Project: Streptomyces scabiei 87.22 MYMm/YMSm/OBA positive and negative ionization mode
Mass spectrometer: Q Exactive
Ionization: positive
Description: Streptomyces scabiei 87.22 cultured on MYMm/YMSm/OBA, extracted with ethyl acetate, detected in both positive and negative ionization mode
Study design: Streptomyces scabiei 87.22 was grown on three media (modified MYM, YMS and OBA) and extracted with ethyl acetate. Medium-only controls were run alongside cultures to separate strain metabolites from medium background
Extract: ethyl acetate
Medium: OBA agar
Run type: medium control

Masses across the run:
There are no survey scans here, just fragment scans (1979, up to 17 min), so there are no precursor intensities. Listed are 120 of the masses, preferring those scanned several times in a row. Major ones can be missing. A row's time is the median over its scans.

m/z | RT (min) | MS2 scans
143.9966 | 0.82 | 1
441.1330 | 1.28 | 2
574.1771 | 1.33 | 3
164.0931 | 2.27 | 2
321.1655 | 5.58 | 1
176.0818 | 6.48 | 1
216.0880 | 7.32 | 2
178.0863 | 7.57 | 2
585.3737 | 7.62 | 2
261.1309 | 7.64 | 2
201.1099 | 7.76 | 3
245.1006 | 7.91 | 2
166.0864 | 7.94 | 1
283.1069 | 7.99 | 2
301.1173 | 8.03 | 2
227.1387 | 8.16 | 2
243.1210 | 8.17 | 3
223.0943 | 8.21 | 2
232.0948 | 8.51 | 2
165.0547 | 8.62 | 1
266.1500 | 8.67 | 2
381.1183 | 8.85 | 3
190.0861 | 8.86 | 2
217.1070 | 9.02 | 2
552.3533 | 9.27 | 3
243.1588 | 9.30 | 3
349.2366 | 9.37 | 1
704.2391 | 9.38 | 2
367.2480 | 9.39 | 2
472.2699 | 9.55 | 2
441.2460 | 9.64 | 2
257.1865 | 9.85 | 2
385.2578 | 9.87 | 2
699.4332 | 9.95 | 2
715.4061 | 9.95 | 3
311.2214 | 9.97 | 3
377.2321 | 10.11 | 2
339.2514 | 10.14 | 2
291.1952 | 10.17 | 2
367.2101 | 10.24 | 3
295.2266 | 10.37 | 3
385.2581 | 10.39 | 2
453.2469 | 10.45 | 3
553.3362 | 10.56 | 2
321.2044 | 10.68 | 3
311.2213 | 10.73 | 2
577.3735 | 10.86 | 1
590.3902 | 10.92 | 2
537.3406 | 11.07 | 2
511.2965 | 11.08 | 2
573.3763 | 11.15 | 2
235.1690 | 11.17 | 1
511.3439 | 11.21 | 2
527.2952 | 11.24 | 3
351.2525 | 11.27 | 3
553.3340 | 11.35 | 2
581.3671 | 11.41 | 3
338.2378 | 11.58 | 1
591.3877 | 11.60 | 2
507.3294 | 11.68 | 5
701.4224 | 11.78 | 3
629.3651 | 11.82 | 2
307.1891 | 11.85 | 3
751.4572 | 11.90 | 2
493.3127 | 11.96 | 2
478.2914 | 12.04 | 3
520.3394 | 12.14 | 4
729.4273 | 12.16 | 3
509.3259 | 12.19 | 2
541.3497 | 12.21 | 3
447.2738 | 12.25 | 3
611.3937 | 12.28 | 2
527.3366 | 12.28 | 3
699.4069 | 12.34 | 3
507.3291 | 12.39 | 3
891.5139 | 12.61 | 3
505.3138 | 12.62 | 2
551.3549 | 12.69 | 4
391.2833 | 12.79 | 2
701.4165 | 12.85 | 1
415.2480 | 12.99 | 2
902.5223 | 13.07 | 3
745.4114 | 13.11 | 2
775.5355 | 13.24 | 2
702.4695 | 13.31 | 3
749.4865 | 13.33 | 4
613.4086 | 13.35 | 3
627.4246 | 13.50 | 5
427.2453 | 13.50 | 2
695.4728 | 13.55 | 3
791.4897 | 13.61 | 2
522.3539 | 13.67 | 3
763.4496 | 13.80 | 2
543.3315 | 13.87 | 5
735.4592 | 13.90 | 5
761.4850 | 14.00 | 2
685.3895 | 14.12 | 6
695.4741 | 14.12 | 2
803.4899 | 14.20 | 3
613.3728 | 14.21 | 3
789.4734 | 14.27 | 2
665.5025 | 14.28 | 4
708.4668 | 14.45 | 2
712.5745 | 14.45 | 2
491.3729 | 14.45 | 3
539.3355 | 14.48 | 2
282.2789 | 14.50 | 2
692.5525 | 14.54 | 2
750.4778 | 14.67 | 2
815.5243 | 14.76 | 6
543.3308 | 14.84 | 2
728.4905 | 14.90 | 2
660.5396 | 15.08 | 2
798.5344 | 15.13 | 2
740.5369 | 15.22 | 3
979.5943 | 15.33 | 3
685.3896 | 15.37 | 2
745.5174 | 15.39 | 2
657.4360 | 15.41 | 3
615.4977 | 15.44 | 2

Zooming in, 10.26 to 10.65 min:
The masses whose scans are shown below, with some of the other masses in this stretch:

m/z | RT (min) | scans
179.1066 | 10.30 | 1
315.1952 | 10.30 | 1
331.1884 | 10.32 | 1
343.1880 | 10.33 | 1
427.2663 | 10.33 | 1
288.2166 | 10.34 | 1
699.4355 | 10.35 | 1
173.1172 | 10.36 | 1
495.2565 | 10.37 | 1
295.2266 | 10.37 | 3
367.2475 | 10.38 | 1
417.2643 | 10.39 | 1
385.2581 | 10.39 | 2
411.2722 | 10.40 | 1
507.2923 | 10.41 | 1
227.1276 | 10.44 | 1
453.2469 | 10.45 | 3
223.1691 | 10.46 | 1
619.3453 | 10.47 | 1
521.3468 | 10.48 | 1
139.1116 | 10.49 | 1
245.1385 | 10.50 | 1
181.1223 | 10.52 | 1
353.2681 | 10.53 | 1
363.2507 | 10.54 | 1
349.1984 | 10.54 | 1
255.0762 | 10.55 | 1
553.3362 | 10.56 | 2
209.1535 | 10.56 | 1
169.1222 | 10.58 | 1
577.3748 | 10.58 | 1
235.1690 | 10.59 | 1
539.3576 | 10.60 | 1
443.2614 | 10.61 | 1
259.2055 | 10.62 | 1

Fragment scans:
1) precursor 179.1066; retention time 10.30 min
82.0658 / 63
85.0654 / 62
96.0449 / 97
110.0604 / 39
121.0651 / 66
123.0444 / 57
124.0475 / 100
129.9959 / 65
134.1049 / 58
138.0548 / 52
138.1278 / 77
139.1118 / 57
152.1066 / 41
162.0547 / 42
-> Mass differences fit C4H8 to 123.0444. Fragments with one fitting formula: 139.1118 C9H15O+, 123.0444 C7H7O2+, 121.0651 C8H9O+, 110.0604 C6H8NO+, 85.0654 C5H9O+. No formula scored well. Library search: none.

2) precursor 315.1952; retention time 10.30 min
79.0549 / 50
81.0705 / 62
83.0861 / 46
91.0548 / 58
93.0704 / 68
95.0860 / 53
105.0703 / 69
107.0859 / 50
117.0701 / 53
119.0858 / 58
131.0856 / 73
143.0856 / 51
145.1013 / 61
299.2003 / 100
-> The ion is C20H27O3+. Confidence 0.99.
Peaks: 145.1013 C11H13+; 143.0856 C11H11+; 131.0856 C10H11+; 119.0858 C9H11+; 117.0701 C9H9+; 107.0859 C8H11+; 105.0703 C8H9+; 95.0860 C7H11+; 93.0704 C7H9+; 91.0548 C7H7+; 83.0861 C6H11+; 81.0705 C6H9+; 79.0549 C6H7+

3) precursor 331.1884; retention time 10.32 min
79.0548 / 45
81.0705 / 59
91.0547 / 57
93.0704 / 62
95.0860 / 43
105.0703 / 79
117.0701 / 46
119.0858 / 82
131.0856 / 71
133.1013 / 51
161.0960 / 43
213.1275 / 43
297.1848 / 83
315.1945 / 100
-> Best ion formula, uncertain: C18H28NaO4+. This spectrum alone may not be enough to confirm it. Confidence 0.62.
Peaks: 213.1275 C15H17O+; 161.0960 C11H13O+; 133.1013 C10H13+; 131.0856 C10H11+; 119.0858 C9H11+; 117.0701 C9H9+; 105.0703 C8H9+; 95.0860 C7H11+; 93.0704 C7H9+; 91.0547 C7H7+; 81.0705 C6H9+; 79.0548 C6H7+

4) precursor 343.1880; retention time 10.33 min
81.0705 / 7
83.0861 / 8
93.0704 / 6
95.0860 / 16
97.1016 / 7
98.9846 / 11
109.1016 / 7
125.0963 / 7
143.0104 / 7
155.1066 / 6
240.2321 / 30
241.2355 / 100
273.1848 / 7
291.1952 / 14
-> Best ion formula, uncertain: C19H28NaO4+. Another ion of the same compound would help confirm this. Much of the strong signal is not assigned to this ion.

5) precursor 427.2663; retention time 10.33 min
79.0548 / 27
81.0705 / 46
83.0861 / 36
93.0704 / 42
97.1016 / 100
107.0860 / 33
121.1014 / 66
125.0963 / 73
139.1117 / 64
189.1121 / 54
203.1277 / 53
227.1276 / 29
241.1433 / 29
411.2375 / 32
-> Fragments with one fitting formula: 139.1117 C9H15O+, 125.0963 C8H13O+, 121.1014 C9H13+, 107.0860 C8H11+, 97.1016 C7H13+, 93.0704 C7H9+, 83.0861 C6H11+, 81.0705 C6H9+, 79.0548 C6H7+. Formula candidates: C21H40NaO7+, score 0.17. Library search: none.

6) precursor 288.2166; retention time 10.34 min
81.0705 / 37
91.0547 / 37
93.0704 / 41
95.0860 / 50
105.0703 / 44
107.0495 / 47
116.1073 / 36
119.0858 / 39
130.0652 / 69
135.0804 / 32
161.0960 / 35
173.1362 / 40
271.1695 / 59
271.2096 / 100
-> Best ion formula, uncertain: C15H30NO4+. Confidence 0.81.
Peaks: 135.0804 C9H11O+; 119.0858 C9H11+; 107.0495 C7H7O+; 105.0703 C8H9+; 95.0860 C7H11+; 93.0704 C7H9+; 91.0547 C7H7+; 81.0705 C6H9+

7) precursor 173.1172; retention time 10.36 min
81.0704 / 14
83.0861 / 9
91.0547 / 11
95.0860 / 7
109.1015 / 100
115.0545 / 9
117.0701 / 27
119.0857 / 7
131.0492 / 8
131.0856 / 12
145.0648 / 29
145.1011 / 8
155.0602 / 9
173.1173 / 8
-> The ion is C9H17O3+. Confidence 1.00.
Peaks: 173.1173 precursor; 119.0857 C9H11+ (loss of 3 H2O); 109.1015 C8H13+ (loss of CH2O2 + H2O); 95.0860 C7H11+ (loss of C2H6O3); 91.0547 C7H7+; 83.0861 C6H11+ (loss of C3H6O3); 81.0704 C6H9+ (loss of C3H8O3)

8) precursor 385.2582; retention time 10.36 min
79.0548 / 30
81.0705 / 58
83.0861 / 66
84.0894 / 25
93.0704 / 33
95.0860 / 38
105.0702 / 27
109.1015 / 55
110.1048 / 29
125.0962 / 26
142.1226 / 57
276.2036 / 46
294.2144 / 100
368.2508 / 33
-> Best ion formula, uncertain: C21H37O6+. Confidence 0.61.
Peaks: 125.0962 C8H13O+; 109.1015 C8H13+; 105.0702 C8H9+; 95.0860 C7H11+; 93.0704 C7H9+; 83.0861 C6H11+; 81.0705 C6H9+; 79.0548 C6H7+

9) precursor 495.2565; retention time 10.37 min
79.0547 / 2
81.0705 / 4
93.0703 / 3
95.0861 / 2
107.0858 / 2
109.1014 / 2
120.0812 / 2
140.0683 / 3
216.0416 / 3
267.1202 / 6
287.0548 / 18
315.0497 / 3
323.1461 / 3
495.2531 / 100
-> Fragments with one fitting formula: 120.0812 C8H10N+, 109.1014 C8H13+, 107.0858 C8H11+, 95.0861 C7H11+, 93.0703 C7H9+, 81.0705 C6H9+, 79.0547 C6H7+. No formula scored well. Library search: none.

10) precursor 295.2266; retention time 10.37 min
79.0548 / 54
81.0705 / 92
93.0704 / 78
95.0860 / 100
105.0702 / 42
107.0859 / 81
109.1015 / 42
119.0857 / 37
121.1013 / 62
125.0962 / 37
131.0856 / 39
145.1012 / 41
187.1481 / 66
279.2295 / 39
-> Ion C18H31O3+, likely [M+H]+ of C18H30O3; structure open. This scan alone may not settle the call. Confidence 0.76.
Peaks: 145.1012 C11H13+; 131.0856 C10H11+; 125.0962 C8H13O+; 121.1013 C9H13+; 119.0857 C9H11+; 109.1015 C8H13+; 107.0859 C8H11+; 105.0702 C8H9+; 95.0860 C7H11+; 93.0704 C7H9+; 81.0705 C6H9+; 79.0548 C6H7+

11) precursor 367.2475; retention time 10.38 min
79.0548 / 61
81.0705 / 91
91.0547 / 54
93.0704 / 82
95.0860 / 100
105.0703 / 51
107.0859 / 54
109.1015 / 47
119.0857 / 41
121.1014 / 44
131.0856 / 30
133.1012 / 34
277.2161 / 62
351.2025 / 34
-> The ion is C21H35O5+. Confidence 0.98.
Peaks: 277.2161 C18H29O2+ (loss of C3H6O3); 133.1012 C10H13+; 131.0856 C10H11+; 121.1014 C9H13+; 119.0857 C9H11+; 109.1015 C8H13+; 107.0859 C8H11+; 105.0703 C8H9+; 95.0860 C7H11+; 93.0704 C7H9+; 91.0547 C7H7+; 81.0705 C6H9+; 79.0548 C6H7+

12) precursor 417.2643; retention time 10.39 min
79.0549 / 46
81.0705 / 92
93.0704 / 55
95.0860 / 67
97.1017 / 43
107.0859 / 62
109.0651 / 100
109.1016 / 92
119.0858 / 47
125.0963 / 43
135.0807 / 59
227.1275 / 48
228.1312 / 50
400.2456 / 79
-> Fragments with one fitting formula: 135.0807 C9H11O+, 125.0963 C8H13O+, 119.0858 C9H11+, 109.1016 C8H13+, 109.0651 C7H9O+, 107.0859 C8H11+, 97.1017 C7H13+, 95.0860 C7H11+, 93.0704 C7H9+, 81.0705 C6H9+, 79.0549 C6H7+. Formula candidates: C25H37O5+, score 0.21. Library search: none.

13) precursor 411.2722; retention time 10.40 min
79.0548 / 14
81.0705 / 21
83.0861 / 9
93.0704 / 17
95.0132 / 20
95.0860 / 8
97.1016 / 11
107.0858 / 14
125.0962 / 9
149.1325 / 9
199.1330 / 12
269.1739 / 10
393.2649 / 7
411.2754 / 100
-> The ion is C23H39O6+. Confidence 0.98. Likely class: Fatty Acyls.
Peaks: 411.2754 precursor; 393.2649 C23H37O5+ (loss of H2O); 199.1330 C11H19O3+; 149.1325 C11H17+; 125.0962 C8H13O+; 107.0858 C8H11+; 97.1016 C7H13+; 95.0860 C7H11+; 95.0132 C5H3O2+; 93.0704 C7H9+; 83.0861 C6H11+; 81.0705 C6H9+; 79.0548 C6H7+

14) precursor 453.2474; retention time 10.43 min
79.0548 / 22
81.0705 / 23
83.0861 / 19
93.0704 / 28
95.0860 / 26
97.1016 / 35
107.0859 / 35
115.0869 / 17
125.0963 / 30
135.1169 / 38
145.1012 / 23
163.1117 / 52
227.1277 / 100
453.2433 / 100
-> Possibly a dimer of the ion at 227.1277. Fragments with one fitting formula: 163.1117 C11H15O+, 145.1012 C11H13+, 135.1169 C10H15+, 125.0963 C8H13O+, 115.0869 C5H11N2O+, 107.0859 C8H11+, 97.1016 C7H13+, 95.0860 C7H11+, 93.0704 C7H9+, 83.0861 C6H11+, 81.0705 C6H9+, 79.0548 C6H7+. No formula scored well. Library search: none.

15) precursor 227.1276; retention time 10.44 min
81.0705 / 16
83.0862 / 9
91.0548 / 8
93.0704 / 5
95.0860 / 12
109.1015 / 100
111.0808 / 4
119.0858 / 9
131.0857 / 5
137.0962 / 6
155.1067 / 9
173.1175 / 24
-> Ion C12H19O4+, likely [M+H]+ of C12H18O4; structure open. Confidence 0.85.
Peaks: 173.1175 C9H17O3+ (loss of C3H2O); 155.1067 C9H15O2+ (loss of C3H4O2); 137.0962 C9H13O+ (loss of C3H6O3); 131.0857 C10H11+; 119.0858 C9H11+; 111.0808 C7H11O+; 109.1015 C8H13+; 95.0860 C7H11+; 93.0704 C7H9+; 91.0548 C7H7+; 83.0862 C6H11+; 81.0705 C6H9+

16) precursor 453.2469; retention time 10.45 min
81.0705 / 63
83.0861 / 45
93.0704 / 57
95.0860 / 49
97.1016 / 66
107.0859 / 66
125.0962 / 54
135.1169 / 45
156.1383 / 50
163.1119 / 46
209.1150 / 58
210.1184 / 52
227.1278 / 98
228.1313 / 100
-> Elutes with scan 15, and together they fit one molecule, C12H18O4, as [M+H]+ there and [2M+H]+ here. Without that clue: Possibly a dimer of the ion at 227.1278. Fragments with one fitting formula: 163.1119 C11H15O+, 156.1383 C9H18NO+, 135.1169 C10H15+, 125.0962 C8H13O+, 107.0859 C8H11+, 97.1016 C7H13+, 95.0860 C7H11+, 93.0704 C7H9+, 83.0861 C6H11+, 81.0705 C6H9+. No formula scored well. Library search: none.

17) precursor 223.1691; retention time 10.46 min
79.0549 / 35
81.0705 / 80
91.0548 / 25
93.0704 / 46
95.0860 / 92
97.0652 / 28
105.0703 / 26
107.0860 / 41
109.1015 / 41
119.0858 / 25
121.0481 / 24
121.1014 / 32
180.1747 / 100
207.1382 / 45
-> Ion C14H23O2+, likely [M+H]+ of C14H22O2; structure open. Confidence 0.92.
Peaks: 207.1382 C13H19O2+ (loss of CH4); 121.1014 C9H13+; 119.0858 C9H11+; 109.1015 C8H13+; 107.0860 C8H11+; 105.0703 C8H9+; 97.0652 C6H9O+; 95.0860 C7H11+; 93.0704 C7H9+; 91.0548 C7H7+; 81.0705 C6H9+; 79.0549 C6H7+

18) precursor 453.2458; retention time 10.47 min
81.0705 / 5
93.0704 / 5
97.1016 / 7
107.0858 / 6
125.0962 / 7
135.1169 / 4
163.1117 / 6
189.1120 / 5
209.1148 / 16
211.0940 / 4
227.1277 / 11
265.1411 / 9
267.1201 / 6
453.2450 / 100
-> Comes out with scan 15, and the two masses fit one molecule, C12H18O4, as [M+H]+ there and [2M+H]+ here. From this scan alone: Possibly a dimer of the ion at 227.1277. Fragments with one fitting formula: 163.1117 C11H15O+, 135.1169 C10H15+, 125.0962 C8H13O+, 107.0858 C8H11+, 97.1016 C7H13+, 93.0704 C7H9+, 81.0705 C6H9+. Formula candidates: C22H38NaO8+, score 0.29. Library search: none.

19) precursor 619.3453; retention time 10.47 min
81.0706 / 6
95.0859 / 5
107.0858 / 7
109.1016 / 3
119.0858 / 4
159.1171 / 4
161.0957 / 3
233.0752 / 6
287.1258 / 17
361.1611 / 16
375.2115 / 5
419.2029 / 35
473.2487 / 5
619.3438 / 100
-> Best ion formula, uncertain: C32H52NaO10+. This scan alone may not settle the call.

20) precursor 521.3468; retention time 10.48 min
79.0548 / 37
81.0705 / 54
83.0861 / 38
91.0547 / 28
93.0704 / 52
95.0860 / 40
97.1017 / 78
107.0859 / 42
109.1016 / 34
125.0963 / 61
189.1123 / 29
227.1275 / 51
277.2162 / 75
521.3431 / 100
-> Formula candidates: C30H49O7+, score 0.90. The first would be C30H48O7 as [M+H]+. Under C30H49O7+: fragments: 277.2162 C18H29O2+, 227.1275 C12H19O4+, 189.1123 C9H17O4+, 125.0963 C8H13O+, 109.1016 C8H13+, 107.0859 C8H11+, 97.1017 C7H13+, 95.0860 C7H11+, 93.0704 C7H9+, 91.0547 C7H7+, 83.0861 C6H11+, 81.0705 C6H9+, 79.0548 C6H7+. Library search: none.

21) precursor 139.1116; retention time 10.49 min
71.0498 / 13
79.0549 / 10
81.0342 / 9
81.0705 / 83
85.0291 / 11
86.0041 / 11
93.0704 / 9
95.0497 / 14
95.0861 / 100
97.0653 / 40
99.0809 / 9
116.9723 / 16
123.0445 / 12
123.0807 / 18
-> The ion is C9H15O+. Confidence 0.99.
Peaks: 123.0807 C8H11O+ (loss of CH4); 99.0809 C6H11O+ (loss of C3H4); 97.0653 C6H9O+ (loss of C3H6); 95.0861 C7H11+ (loss of C2H4O); 95.0497 C6H7O+ (loss of C3H8); 93.0704 C7H9+ (loss of C2H6O); 81.0705 C6H9+ (loss of C3H6O); 81.0342 C5H5O+ (loss of C4H10); 79.0549 C6H7+ (loss of C3H8O); 71.0498 C4H7O+ (loss of C5H8)

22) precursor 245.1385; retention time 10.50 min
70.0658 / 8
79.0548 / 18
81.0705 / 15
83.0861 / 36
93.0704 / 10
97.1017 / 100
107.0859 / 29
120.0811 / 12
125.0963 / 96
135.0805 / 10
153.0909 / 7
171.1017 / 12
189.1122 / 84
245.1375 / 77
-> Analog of Diethyl 2-methyl-3-oxosuccinate (CCOC(=O)C(=O)C(C)C(=O)OCC); mass difference +42.0470, +C3H6. (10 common, 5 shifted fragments) Formula C12H20O5, [M+H]+. The scaffold is a hypothesis.
Peaks: 245.1375 precursor; 189.1122 C9H17O4+ (loss of C3H4O); 171.1017 C9H15O3+ (loss of C3H6O2); 153.0909 C9H13O2+ (loss of C3H8O3); 135.0805 C9H11O+; 125.0963 C8H13O+; 107.0859 C8H11+; 97.1017 C7H13+; 93.0704 C7H9+; 83.0861 C6H11+; 81.0705 C6H9+; 79.0548 C6H7+

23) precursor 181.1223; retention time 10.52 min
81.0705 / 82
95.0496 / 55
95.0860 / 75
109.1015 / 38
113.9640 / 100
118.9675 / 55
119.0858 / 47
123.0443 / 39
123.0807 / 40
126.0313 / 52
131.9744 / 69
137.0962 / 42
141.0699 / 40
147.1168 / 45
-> The ion is C11H17O2+. Confidence 0.92.
Peaks: 137.0962 C9H13O+ (loss of C2H4O); 123.0807 C8H11O+ (loss of C3H6O); 123.0443 C7H7O2+ (loss of C4H10); 119.0858 C9H11+ (loss of C2H6O2); 109.1015 C8H13+ (loss of C3H4O2); 95.0860 C7H11+ (loss of C4H6O2); 95.0496 C6H7O+ (loss of C5H10O); 81.0705 C6H9+

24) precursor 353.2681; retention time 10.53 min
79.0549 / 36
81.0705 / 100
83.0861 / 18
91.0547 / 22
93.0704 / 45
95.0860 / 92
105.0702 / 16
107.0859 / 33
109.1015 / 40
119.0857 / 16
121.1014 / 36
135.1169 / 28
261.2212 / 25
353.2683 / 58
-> Lipid MG 18:3 (C21H36O4, [M+H]+); chains and positions are not fixed. Confidence 0.91.
Peaks: 353.2683 precursor; 261.2212 C18H29O+ (loss of C3H8O3); 135.1169 C10H15+; 121.1014 C9H13+; 119.0857 C9H11+; 109.1015 C8H13+; 107.0859 C8H11+; 105.0702 C8H9+; 95.0860 C7H11+; 93.0704 C7H9+; 91.0547 C7H7+; 83.0861 C6H11+; 81.0705 C6H9+; 79.0549 C6H7+

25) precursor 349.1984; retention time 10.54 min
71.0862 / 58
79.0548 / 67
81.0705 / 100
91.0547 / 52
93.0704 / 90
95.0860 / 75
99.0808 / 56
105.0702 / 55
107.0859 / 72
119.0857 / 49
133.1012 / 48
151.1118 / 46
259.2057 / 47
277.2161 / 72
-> Best ion formula, uncertain: C18H30NaO5+. This spectrum alone may not be enough to confirm it. Confidence 0.73.
Peaks: 151.1118 C10H15O+; 133.1012 C10H13+; 119.0857 C9H11+; 107.0859 C8H11+; 105.0702 C8H9+; 99.0808 C6H11O+; 95.0860 C7H11+; 93.0704 C7H9+; 91.0547 C7H7+; 81.0705 C6H9+; 79.0548 C6H7+; 71.0862 C5H11+

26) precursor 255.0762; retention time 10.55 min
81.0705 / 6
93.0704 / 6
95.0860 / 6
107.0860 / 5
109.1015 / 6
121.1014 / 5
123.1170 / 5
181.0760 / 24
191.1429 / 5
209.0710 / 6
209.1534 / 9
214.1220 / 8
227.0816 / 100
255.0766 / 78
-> Ion C14H11N2O3+, likely [M+H]+ of C14H10N2O3; structure open. Confidence 0.91.
Peaks: 255.0766 precursor; 227.0816 C13H11N2O2+ (loss of CO); 209.0710 C13H9N2O+ (loss of CH2O2); 181.0760 C12H9N2+ (loss of C2H2O3)
Ranked candidates for C14H10N2O3 [M+H]+: 9H-Pyrido(3,4-b)indole-3-carboxylic acid, 1-acetyl-, CC(=O)c1nc(C(=O)O)cc2c1[nH]c1ccccc12 15%; O=C(O)c1cc2c([nH]c3ccccc32)c(C=CO)n1 (in silico) 5%; 5-methyl-4-oxo-1H-1,10-phenanthroline-2-carboxylic acid, Cc1cc2cccnc2c2[nH]c(C(=O)O)cc(=O)c12 3%; other 77%

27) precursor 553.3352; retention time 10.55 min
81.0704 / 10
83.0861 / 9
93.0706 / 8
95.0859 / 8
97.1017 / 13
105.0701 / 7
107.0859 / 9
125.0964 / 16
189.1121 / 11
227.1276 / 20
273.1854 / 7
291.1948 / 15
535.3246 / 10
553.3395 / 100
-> Fragments with one fitting formula: 125.0964 C8H13O+, 107.0859 C8H11+, 105.0701 C8H9+, 97.1017 C7H13+, 95.0859 C7H11+, 83.0861 C6H11+, 81.0704 C6H9+. No formula scored well. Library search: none.

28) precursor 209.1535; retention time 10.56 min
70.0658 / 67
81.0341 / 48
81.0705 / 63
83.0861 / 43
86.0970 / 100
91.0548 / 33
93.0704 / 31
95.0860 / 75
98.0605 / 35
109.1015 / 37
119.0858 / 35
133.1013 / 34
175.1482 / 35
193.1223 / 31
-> Fragments with one fitting formula: 133.1013 C10H13+, 119.0858 C9H11+, 109.1015 C8H13+, 95.0860 C7H11+, 93.0704 C7H9+, 91.0548 C7H7+, 86.0970 C5H12N+, 83.0861 C6H11+, 81.0705 C6H9+, 81.0341 C5H5O+. No formula scored well. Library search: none.

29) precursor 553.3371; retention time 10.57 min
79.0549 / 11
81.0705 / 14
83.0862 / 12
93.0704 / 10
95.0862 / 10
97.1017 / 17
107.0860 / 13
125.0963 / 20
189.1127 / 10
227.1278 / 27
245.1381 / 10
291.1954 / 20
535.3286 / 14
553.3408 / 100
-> Level 4: C30H49O9+.
Peaks: 553.3408 precursor; 535.3286 C30H47O8+ (loss of H2O); 291.1954 C18H27O3+; 245.1381 C12H21O5+; 227.1278 C12H19O4+; 189.1127 C9H17O4+; 125.0963 C8H13O+; 107.0860 C8H11+; 97.1017 C7H13+; 95.0862 C7H11+; 93.0704 C7H9+; 83.0862 C6H11+; 81.0705 C6H9+; 79.0549 C6H7+

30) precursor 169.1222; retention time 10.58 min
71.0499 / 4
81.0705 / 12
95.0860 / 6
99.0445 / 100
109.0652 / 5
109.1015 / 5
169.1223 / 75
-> The ion is C10H17O2+. Confidence 1.00.
Peaks: 169.1223 precursor; 109.1015 C8H13+ (loss of C2H4O2); 109.0652 C7H9O+ (loss of C3H8O); 99.0445 C5H7O2+ (loss of C5H10); 95.0860 C7H11+ (loss of C3H6O2); 81.0705 C6H9+ (loss of C4H8O2); 71.0499 C4H7O+ (loss of C6H10O)

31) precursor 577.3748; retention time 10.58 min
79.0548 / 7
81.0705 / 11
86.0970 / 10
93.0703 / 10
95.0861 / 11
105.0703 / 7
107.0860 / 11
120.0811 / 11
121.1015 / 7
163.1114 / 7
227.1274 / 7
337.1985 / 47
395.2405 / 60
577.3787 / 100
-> Fragments with one fitting formula: 121.1015 C9H13+, 120.0811 C8H10N+, 107.0860 C8H11+, 105.0703 C8H9+, 95.0861 C7H11+, 93.0703 C7H9+, 86.0970 C5H12N+, 81.0705 C6H9+, 79.0548 C6H7+. No formula scored well. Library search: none.

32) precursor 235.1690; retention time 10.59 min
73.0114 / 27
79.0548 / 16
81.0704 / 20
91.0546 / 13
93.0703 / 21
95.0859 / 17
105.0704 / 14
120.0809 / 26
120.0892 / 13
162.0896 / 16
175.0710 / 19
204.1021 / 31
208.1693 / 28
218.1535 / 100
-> Fragments with one fitting formula: 105.0704 C8H9+, 95.0859 C7H11+, 93.0703 C7H9+, 91.0546 C7H7+, 81.0704 C6H9+, 79.0548 C6H7+. No formula scored well. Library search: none.

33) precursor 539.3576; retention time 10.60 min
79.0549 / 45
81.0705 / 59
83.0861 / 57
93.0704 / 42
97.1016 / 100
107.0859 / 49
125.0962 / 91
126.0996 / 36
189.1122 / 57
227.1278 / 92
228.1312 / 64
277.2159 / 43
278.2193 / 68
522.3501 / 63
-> The ion is C30H51O8+. Confidence 0.94.
Peaks: 277.2159 C18H29O2+; 227.1278 C12H19O4+; 189.1122 C9H17O4+; 125.0962 C8H13O+; 107.0859 C8H11+; 97.1016 C7H13+; 93.0704 C7H9+; 83.0861 C6H11+; 81.0705 C6H9+; 79.0549 C6H7+

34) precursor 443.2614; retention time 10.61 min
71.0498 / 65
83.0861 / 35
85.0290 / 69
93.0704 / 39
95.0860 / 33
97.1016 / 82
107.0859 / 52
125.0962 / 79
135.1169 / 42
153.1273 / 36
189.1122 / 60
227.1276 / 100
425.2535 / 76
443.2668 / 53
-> Formula candidates: C21H40NaO8+, score 0.53. The first would be C21H40O8 as [M+Na]+. Under C21H40NaO8+: assigned product ions: 227.1276 C12H19O4+, 189.1122 C9H17O4+, 153.1273 C10H17O+, 135.1169 C10H15+, 125.0962 C8H13O+, 107.0859 C8H11+, 97.1016 C7H13+, 95.0860 C7H11+, 93.0704 C7H9+, 85.0290 C4H5O2+, 83.0861 C6H11+, 71.0498 C4H7O+. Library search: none.

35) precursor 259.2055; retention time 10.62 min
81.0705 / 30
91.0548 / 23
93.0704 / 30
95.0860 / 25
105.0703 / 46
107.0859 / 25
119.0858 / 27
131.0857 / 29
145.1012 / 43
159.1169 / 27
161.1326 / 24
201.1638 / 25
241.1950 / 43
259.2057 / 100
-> The ion is C18H27O+. Confidence 1.00. Likely class: Fatty Acyls.
Peaks: 259.2057 precursor; 241.1950 C18H25+ (loss of H2O); 201.1638 C15H21+ (loss of C3H6O); 161.1326 C12H17+ (loss of C6H10O); 159.1169 C12H15+; 145.1012 C11H13+; 131.0857 C10H11+; 119.0858 C9H11+; 107.0859 C8H11+; 105.0703 C8H9+; 95.0860 C7H11+; 93.0704 C7H9+; 91.0548 C7H7+; 81.0705 C6H9+

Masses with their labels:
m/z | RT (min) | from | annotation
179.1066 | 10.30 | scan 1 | unknown
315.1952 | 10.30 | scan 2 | C20H27O3+
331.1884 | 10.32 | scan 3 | tentatively C18H28NaO4+
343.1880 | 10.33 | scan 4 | tentatively C19H28NaO4+ (the spectrum may be mixed)
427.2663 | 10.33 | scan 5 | unknown
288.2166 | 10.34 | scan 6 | tentatively C15H30NO4+
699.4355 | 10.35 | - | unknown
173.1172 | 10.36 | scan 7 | C9H17O3+
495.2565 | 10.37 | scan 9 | unknown
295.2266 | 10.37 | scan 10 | probably C18H30O3 [M+H]+
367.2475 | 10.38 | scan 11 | C21H35O5+
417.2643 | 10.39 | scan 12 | unknown
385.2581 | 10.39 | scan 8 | tentatively C21H37O6+
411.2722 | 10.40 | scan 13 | C23H39O6+
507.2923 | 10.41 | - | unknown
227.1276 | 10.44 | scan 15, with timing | probably [M+H-H2O]+ of the molecule that gives 245.1385 (C12H20O5)
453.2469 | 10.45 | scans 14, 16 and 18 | unknown
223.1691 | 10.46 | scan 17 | probably C14H22O2 [M+H]+
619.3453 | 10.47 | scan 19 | tentatively C32H52NaO10+
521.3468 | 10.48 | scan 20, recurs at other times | unknown (perhaps background, or a peak's tail)
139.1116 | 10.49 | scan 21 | C9H15O+
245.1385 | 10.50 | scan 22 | probably C12H20O5 [M+H]+
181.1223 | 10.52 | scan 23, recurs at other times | C11H17O2+ (perhaps background, or a peak's tail)
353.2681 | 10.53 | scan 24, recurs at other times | MG 18:3, C21H36O4 [M+H]+ (perhaps background, or a peak's tail)
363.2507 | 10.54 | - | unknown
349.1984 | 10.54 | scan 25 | tentatively C18H30NaO5+
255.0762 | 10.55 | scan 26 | probably C14H10N2O3 [M+H]+
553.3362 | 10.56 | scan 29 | C30H49O9+
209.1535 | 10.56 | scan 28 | unknown
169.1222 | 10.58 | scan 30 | C10H17O2+
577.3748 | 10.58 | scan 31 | unknown
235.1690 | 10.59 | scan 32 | unknown
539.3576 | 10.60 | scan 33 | C30H51O8+
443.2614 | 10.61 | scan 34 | unknown
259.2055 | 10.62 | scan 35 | C18H27O+

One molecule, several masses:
- At 10.50 min, 2 masses probably come from one molecule, C12H20O5: 245.1385 [M+H]+ and 227.1276 [M+H-H2O]+.